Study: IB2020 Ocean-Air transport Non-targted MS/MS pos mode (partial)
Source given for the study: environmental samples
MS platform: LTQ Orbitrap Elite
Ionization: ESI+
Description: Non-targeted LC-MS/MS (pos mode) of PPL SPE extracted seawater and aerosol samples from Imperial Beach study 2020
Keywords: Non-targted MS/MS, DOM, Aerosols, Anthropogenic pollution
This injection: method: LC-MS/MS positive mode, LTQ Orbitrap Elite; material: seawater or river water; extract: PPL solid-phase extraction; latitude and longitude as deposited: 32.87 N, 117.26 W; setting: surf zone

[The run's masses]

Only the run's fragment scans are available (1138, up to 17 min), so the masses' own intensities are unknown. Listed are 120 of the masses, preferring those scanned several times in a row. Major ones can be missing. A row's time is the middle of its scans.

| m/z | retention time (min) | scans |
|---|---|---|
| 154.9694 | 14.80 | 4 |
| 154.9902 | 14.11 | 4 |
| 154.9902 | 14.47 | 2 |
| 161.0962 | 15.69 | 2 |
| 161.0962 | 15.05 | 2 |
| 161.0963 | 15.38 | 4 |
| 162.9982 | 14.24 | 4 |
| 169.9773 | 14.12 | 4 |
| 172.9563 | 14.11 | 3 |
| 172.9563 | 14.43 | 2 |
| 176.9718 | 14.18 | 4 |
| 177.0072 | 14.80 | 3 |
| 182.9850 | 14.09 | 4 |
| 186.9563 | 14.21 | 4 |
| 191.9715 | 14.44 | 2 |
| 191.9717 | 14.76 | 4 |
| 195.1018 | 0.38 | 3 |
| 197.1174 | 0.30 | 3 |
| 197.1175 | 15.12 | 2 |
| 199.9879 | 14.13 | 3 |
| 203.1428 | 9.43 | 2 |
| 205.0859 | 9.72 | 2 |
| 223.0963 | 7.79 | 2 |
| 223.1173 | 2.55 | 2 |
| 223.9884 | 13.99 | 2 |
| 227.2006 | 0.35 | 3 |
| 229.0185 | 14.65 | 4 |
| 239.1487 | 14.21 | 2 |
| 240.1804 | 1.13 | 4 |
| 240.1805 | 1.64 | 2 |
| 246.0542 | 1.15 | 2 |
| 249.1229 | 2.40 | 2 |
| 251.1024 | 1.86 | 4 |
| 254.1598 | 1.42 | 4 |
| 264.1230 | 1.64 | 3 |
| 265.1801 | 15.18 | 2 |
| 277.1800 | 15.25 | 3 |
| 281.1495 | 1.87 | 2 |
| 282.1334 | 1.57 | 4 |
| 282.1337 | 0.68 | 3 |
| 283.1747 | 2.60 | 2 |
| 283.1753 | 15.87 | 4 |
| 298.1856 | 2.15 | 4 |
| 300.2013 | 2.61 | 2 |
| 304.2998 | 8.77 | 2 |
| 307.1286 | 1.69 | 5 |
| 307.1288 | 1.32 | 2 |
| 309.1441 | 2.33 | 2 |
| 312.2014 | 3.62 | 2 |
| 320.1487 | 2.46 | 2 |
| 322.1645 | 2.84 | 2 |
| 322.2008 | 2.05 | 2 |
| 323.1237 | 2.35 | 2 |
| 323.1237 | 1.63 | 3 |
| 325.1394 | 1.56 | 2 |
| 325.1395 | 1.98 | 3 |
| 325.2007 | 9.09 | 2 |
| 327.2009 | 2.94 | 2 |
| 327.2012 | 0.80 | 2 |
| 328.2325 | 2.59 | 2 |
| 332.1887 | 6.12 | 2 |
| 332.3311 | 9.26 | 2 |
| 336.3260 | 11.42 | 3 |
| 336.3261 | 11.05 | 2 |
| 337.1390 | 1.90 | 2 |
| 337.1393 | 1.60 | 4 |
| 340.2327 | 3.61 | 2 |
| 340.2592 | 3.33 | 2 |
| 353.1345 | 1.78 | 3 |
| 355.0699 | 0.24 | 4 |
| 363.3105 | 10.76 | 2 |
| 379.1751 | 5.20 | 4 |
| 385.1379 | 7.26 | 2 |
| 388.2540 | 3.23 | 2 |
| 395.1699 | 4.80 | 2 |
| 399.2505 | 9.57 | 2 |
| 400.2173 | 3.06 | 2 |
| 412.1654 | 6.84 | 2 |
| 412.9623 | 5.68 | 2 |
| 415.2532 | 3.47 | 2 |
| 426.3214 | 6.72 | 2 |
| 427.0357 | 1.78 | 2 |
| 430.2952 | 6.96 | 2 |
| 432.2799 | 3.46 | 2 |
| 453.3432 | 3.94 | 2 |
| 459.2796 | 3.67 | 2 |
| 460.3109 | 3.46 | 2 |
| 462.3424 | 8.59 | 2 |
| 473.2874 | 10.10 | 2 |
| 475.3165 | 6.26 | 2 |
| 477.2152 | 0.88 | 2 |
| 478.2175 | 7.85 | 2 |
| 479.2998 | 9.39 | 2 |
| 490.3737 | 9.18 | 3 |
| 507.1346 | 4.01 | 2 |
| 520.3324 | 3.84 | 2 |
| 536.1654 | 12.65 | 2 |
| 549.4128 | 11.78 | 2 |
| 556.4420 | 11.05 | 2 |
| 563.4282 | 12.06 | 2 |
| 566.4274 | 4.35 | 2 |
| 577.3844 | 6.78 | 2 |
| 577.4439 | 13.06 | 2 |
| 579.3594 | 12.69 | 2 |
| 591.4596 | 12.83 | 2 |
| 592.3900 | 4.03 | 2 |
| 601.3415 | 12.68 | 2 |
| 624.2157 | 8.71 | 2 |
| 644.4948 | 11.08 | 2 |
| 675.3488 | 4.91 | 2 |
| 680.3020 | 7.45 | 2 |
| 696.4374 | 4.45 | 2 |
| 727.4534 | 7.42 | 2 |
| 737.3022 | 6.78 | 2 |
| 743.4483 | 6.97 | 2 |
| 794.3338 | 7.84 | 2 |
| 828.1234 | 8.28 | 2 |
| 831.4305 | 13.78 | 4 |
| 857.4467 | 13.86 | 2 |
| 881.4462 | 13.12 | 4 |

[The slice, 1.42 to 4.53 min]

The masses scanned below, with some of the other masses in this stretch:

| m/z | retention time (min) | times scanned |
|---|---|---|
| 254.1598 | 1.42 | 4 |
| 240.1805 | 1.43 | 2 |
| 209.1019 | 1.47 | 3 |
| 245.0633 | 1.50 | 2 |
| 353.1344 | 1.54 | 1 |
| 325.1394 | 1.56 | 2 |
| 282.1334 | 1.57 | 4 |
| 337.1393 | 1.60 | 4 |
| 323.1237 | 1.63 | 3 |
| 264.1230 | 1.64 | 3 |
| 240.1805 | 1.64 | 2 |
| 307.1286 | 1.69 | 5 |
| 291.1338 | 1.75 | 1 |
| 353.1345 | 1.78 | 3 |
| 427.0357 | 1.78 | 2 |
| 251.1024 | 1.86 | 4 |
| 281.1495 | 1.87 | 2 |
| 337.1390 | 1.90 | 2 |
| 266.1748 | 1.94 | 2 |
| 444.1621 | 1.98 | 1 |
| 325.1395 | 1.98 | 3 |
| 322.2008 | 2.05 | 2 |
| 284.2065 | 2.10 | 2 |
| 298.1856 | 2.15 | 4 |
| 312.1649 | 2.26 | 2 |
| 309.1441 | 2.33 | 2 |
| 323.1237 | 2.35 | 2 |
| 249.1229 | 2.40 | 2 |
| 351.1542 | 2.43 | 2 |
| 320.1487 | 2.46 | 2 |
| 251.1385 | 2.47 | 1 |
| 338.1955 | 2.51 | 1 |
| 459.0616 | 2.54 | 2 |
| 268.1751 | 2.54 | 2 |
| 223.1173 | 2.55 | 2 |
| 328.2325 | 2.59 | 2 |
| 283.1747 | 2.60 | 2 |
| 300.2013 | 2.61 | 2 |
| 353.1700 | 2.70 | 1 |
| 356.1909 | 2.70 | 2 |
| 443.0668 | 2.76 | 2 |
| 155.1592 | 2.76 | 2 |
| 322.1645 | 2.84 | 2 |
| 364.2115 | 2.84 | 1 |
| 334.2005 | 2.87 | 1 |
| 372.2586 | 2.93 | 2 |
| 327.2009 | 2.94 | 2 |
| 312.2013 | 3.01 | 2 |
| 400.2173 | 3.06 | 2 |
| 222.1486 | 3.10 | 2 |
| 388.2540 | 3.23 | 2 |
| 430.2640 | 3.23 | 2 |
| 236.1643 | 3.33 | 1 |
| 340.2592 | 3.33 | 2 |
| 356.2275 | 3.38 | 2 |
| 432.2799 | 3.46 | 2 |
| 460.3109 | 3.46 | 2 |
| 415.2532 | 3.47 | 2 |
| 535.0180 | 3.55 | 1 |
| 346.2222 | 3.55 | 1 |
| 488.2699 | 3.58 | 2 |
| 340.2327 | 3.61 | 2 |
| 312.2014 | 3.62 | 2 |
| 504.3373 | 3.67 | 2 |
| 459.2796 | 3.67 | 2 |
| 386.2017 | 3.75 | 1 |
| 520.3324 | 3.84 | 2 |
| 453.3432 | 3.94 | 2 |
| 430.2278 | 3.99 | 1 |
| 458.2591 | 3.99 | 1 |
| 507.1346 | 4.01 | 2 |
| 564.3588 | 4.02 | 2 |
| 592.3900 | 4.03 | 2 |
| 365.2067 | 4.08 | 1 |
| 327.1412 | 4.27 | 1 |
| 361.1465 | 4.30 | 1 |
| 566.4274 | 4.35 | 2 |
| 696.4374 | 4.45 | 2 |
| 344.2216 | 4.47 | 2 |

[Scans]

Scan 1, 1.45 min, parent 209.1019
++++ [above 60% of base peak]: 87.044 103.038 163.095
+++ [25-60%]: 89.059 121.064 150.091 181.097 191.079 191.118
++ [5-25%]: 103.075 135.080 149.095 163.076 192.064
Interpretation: Neutral losses: CH2O2 to 163.095. By mass alone: 135.080 C9H11O+, 103.075 C5H11O2+, 103.038 C4H7O3+, 89.059 C4H9O2+, 87.044 C4H7O2+.

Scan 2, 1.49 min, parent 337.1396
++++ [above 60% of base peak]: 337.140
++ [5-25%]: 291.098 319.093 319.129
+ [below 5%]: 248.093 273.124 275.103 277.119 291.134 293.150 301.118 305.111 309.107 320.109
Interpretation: Neutral losses: H2O to 319.129, 2 H2O to 301.118, CH2O2 to 291.134. Best ion formula, uncertain: C16H21N2O6+. This spectrum alone may not be enough to confirm it.

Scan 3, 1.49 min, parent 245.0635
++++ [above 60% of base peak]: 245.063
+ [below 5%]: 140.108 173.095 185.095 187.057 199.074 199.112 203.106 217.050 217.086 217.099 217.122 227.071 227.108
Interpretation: Best ion formula, uncertain: C8H14NaO7+.

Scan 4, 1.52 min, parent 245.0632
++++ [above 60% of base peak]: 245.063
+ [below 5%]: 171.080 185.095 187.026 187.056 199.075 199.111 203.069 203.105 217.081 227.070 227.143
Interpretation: Best ion formula, uncertain: C8H14NaO7+.

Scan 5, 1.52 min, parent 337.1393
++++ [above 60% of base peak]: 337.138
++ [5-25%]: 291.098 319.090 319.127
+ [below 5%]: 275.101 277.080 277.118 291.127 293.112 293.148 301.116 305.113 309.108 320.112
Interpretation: Neutral losses: H2O to 319.127. Best ion formula, uncertain: C16H21N2O6+.

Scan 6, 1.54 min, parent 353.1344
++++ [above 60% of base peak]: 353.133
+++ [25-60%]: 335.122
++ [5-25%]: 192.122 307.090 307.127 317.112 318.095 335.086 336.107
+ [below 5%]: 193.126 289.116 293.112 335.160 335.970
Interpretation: Neutral losses: H2O to 335.122, 2 H2O to 317.112, CH2O2 to 307.127, C2H6O to 307.090. Best ion formula, uncertain: C16H21N2O7+. A better scan would help confirm this.

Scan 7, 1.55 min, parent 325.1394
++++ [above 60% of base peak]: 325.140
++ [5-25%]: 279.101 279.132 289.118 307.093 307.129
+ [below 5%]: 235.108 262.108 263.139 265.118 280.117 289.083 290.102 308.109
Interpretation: Neutral losses: H2O to 307.129, 2 H2O to 289.118, CH3NO to 280.117. Assigned ions: 307.129 C15H19N2O5+, 289.118 C15H17N2O4+, 280.117 C14H18NO5+. Ion C15H21N2O6+, likely [M+H]+ of C15H20N2O6; structure open.

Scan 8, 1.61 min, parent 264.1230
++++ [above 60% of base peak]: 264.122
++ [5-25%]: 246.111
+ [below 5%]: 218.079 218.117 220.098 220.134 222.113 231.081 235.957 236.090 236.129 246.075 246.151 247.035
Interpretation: Neutral losses: H2O to 246.111, C2H4 to 236.090, CH2O2 to 218.117. Best ion formula, uncertain: C14H18NO4+. Another ion of the same compound would help confirm this.

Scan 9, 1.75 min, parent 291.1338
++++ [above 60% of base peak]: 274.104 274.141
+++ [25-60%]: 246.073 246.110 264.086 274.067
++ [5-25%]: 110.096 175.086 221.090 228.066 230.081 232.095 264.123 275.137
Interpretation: Neutral losses: HCN to 264.123. Assigned ions: 264.123 C14H18NO4+, 232.095 C13H14NO3+, 230.081 C13H12NO3+, 228.066 C13H10NO3+, 221.090 C11H13N2O3+, 110.096 C7H12N+. Best ion formula, uncertain: C15H19N2O4+.

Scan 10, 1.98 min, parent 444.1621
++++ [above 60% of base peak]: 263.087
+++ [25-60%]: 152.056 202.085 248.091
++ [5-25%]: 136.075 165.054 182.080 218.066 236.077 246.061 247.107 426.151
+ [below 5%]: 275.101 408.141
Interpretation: Neutral losses: H2O to 426.151. Ion C19H22N7O6+, likely [M+H]+ of C19H21N7O6; structure open. Likely class: Carboxylic acids and derivatives.

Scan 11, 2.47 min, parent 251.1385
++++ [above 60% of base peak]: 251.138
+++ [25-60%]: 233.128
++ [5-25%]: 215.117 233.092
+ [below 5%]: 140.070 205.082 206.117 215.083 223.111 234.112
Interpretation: Neutral losses: H2O to 233.128, 2 H2O to 215.117. Ion C13H19N2O3+, likely [M+H]+ of C13H18N2O3; structure open.

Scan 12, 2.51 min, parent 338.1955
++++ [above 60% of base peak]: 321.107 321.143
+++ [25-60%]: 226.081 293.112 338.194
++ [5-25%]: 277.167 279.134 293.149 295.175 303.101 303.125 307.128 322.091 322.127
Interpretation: Best ion formula, uncertain: C18H28NO5+. Another ion of the same compound would help confirm this. Much of the strong signal is not assigned to this ion.

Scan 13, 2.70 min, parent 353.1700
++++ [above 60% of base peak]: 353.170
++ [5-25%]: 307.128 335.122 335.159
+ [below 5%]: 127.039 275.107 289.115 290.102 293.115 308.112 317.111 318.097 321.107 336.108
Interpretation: Neutral losses: H2O to 335.159, C2H6O to 307.128. By mass alone: 127.039 C6H7O3+.

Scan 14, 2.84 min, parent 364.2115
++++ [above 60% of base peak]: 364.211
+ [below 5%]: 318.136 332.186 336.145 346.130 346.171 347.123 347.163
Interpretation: Best ion formula, uncertain: C20H30NO5+.

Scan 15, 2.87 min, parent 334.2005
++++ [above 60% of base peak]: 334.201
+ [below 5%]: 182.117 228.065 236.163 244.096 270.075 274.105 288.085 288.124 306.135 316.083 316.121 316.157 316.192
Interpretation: Likely metal adduct ion.

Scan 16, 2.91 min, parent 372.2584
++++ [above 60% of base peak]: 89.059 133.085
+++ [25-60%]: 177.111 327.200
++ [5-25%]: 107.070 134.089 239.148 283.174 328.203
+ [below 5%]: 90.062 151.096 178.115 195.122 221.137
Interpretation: Neutral losses: C2H7N to 327.200. Ion C16H38NO8+, likely [M+NH4]+ of C16H34O8; structure open. Likely class: Organooxygen compounds.

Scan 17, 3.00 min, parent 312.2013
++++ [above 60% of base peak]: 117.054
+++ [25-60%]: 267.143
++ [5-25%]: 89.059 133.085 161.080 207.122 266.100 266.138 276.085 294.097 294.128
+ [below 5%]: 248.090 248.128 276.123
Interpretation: Neutral losses: C2H7N to 267.143. Ion C13H30NO7+, likely [M+NH4]+ of C13H26O7; structure open. A better scan would help confirm this.
Candidates for C13H26O7 [M+NH4]+, with the chance of each:
- CCOCCOCCOCCOCCOCC(=O)OC (10%)
- not listed (90%)

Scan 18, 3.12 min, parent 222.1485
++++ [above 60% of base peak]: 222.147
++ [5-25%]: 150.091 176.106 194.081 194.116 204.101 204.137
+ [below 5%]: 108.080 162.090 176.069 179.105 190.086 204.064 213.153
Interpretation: Neutral losses: H2O to 204.137, C2H4 to 194.116, C2H6O to 176.106. Composition C13H20NO2+; not identified further. A better scan would help confirm this.

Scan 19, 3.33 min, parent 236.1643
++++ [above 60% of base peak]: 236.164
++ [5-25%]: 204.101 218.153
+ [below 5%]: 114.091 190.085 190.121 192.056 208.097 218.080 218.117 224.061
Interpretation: Neutral losses: H2O to 218.153. Fragments: 218.153 C14H20NO+, 190.121 C12H16NO+, 114.091 C6H12NO+. Ion C14H22NO2+, likely [M+H]+ of C14H21NO2; structure open.

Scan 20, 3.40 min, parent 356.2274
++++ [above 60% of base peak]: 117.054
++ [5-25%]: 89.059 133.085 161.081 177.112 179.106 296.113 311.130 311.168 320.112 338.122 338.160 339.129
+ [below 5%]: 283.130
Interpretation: Neutral losses: C2H7N to 311.168. By mass alone: 133.085 C6H13O3+, 117.054 C5H9O3+, 89.059 C4H9O2+. Tentative formulas, best first: C15H34NO8+ 0.42.

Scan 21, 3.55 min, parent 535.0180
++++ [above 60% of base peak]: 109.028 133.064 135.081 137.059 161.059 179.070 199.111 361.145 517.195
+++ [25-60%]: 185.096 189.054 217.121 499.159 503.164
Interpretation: By mass alone: 137.059 C8H9O2+, 109.028 C6H5O2+.

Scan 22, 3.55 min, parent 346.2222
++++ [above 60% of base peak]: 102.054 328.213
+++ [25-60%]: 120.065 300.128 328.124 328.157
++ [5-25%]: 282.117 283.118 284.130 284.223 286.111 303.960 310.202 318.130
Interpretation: Best ion formula, uncertain: C17H32NO6+. A better scan would help confirm this.

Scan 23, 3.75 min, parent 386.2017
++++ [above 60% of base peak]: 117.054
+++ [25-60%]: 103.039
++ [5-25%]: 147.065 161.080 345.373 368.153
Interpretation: Tentative formulas, best first: C15H32NO10+ 0.83. Assuming C15H32NO10+: peaks explained: 161.080 C7H13O4+, 147.065 C6H11O4+, 117.054 C5H9O3+, 103.039 C4H7O3+.

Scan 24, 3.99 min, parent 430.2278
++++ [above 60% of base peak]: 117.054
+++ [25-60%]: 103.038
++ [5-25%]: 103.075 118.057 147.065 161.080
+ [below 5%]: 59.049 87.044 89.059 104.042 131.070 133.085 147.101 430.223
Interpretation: Likely COC(=O)COCCOCCOCCOCCOCCOCCOCC(=O)O (C17H32O11, [M+NH4]+). Likely class: Carboxylic acids and derivatives.
Candidates for C17H32O11 [M+NH4]+, with the chance of each:
- COC(=O)COCCOCCOCCOCCOCCOCCOCC(=O)O (74%)
- not listed (26%)

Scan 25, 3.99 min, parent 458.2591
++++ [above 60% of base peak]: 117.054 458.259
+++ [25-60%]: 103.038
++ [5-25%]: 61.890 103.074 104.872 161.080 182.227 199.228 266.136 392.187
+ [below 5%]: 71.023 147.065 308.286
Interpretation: Peaks explained: 117.054 C5H9O3+, 103.038 C4H7O3+. Tentatively COC(=O)CCOCCOCCOCCOCCOCCOCCOCC(=O)OC or a related isomer (C19H36O11, [M+NH4]+). Likely class: Carboxylic acids and derivatives.
Candidates, with the chance of each:
- COC(=O)CCOCCOCCOCCOCCOCCOCCOCC(=O)OC as [M+NH4]+ (34%)
- NOCCOCCOCCOCCOCCOCCOCCOCCOCCC(=O)O as [M+H]+ (16%)
- COC(=O)CCOCCOCCOCCOCCOCCOCCOCCC(=O)O as [M+NH4]+ (3%)
- not listed (47%)

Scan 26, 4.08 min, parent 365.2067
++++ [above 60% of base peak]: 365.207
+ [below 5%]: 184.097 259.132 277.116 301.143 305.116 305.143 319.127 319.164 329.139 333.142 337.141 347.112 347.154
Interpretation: Neutral losses: C2H6O to 319.164. Best ion formula, uncertain: C19H29N2O5+. Another ion of the same compound would help confirm this.

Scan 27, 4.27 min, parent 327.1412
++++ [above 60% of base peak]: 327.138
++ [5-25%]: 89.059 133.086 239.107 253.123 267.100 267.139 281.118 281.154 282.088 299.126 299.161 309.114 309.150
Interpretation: By mass alone: 133.086 C6H13O3+, 89.059 C4H9O2+.

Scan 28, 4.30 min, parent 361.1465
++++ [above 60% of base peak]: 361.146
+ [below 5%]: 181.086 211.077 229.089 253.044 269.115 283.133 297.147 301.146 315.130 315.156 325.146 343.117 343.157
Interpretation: Likely metal adduct ion.

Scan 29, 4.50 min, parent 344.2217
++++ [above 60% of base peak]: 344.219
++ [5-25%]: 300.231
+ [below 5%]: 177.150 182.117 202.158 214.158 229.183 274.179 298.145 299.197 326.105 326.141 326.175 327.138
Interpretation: Neutral losses: CO2 to 300.231. Best ion formula, uncertain: C21H30NO3+.
Candidates for C21H29NO3 [M+H]+, with the chance of each:
- CCc1cc(CCC2(C3CCCC3)CC(O)=CC(=O)O2)cc(CC)n1 (10%)
- not listed (90%)

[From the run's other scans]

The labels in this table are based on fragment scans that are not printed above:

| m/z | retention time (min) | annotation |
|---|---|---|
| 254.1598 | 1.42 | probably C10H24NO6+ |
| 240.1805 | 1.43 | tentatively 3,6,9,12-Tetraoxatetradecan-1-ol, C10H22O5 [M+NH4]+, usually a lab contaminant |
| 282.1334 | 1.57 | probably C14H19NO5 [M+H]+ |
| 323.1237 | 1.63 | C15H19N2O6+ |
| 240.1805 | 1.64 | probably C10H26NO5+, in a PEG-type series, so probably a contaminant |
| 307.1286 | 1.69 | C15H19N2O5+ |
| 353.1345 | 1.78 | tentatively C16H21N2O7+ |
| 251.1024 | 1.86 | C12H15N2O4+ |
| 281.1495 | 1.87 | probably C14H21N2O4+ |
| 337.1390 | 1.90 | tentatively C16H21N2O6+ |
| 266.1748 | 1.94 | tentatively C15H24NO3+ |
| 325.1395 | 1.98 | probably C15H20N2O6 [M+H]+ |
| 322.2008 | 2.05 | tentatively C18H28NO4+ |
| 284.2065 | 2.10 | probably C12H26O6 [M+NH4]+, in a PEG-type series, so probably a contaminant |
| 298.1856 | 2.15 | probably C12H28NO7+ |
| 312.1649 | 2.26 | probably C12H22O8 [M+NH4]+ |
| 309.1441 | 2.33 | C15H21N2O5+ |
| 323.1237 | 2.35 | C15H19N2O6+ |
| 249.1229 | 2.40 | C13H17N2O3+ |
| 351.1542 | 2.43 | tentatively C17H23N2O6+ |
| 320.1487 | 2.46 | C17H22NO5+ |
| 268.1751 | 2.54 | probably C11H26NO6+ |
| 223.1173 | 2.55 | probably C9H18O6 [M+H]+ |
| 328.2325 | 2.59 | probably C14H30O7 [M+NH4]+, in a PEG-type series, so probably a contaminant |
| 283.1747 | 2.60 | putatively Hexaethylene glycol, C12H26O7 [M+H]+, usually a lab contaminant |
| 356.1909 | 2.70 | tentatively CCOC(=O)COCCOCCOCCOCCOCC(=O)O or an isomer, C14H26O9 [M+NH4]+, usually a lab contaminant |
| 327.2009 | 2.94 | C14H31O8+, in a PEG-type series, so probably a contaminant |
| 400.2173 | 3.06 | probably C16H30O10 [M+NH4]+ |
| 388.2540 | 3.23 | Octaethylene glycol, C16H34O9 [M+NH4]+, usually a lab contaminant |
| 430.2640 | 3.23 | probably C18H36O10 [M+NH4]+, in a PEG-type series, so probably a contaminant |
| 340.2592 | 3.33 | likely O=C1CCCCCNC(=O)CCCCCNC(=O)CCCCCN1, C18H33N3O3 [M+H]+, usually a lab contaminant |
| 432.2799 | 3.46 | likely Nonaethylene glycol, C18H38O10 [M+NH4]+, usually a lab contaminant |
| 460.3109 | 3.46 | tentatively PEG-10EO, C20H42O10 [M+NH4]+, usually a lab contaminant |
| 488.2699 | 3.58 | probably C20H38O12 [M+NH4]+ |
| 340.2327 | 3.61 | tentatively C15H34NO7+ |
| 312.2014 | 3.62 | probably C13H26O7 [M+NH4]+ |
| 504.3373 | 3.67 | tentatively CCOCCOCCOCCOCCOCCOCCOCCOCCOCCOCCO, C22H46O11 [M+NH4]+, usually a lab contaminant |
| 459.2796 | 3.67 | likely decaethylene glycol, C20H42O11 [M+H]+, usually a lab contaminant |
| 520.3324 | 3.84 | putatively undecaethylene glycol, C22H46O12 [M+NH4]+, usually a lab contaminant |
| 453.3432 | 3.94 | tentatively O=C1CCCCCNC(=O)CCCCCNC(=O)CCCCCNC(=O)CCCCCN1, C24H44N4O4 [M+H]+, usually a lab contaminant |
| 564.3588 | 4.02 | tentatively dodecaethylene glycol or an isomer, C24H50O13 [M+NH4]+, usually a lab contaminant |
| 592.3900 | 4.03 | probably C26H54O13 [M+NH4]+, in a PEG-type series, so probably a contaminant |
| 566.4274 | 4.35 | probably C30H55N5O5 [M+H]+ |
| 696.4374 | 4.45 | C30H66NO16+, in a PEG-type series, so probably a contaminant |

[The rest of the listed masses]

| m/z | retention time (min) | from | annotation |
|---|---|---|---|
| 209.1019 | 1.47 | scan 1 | unlabelled |
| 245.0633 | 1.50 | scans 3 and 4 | tentatively C8H14NaO7+ |
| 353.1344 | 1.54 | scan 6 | tentatively C16H21N2O7+ |
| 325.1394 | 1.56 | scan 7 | probably C15H20N2O6 [M+H]+ |
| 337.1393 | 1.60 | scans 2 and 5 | tentatively C16H21N2O6+ |
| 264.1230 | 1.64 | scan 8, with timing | probably [M+H-H2O]+ of the molecule that gives 282.1334 (C14H19NO5) |
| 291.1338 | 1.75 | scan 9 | tentatively C15H19N2O4+ |
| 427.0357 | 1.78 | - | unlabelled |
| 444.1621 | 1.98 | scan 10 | probably C19H21N7O6 [M+H]+ |
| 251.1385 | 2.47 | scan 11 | probably C13H18N2O3 [M+H]+ |
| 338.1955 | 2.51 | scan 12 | tentatively C18H28NO5+ (the spectrum may be mixed) |
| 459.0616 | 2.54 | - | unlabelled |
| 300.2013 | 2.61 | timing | probably [M+NH4]+ of the molecule that gives 283.1747 (putatively Hexaethylene glycol), usually a lab contaminant |
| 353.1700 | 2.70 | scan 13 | unlabelled |
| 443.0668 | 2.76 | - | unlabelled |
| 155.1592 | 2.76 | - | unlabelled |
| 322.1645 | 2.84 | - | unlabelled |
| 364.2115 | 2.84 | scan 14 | tentatively C20H30NO5+ |
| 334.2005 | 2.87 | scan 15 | probably a metal adduct ion |
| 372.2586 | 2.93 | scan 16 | probably C16H34O8 [M+NH4]+, in a PEG-type series, so probably a contaminant |
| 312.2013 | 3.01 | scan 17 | probably C13H26O7 [M+NH4]+ |
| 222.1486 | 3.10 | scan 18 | probably C13H20NO2+ |
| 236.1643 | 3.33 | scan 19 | probably C14H21NO2 [M+H]+ |
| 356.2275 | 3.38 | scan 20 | unlabelled |
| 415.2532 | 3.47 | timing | probably [M+H]+ of the molecule that gives 432.2799 (likely Nonaethylene glycol), usually a lab contaminant |
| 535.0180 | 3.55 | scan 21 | unlabelled |
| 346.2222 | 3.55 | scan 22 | tentatively C17H32NO6+ |
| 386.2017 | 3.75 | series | likely an ethoxylated polymer, one of a series with steps of C2H4O |
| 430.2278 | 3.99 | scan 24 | likely COC(=O)COCCOCCOCCOCCOCCOCCOCC(=O)O, C17H32O11 [M+NH4]+, usually a lab contaminant |
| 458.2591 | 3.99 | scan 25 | tentatively COC(=O)CCOCCOCCOCCOCCOCCOCCOCC(=O)OC or an isomer, C19H36O11 [M+NH4]+, usually a lab contaminant |
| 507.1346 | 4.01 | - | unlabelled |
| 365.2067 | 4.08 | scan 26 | tentatively C19H29N2O5+ |
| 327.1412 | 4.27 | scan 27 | unlabelled |
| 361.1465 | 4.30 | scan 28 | probably a metal adduct ion |
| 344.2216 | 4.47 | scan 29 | tentatively C21H30NO3+ |

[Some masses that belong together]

- At 1.57 min, 2 masses probably come from one molecule, C14H19NO5: 282.1334 [M+H]+ and 264.1230 [M+H-H2O]+.
- At 2.60 min, 2 masses probably come from one molecule, putatively Hexaethylene glycol (C12H26O7), usually a lab contaminant: 283.1747 [M+H]+ and 300.2013 [M+NH4]+.
- At 3.46 min, 2 masses probably come from one molecule, likely Nonaethylene glycol (C18H38O10), usually a lab contaminant: 432.2799 [M+NH4]+ and 415.2532 [M+H]+.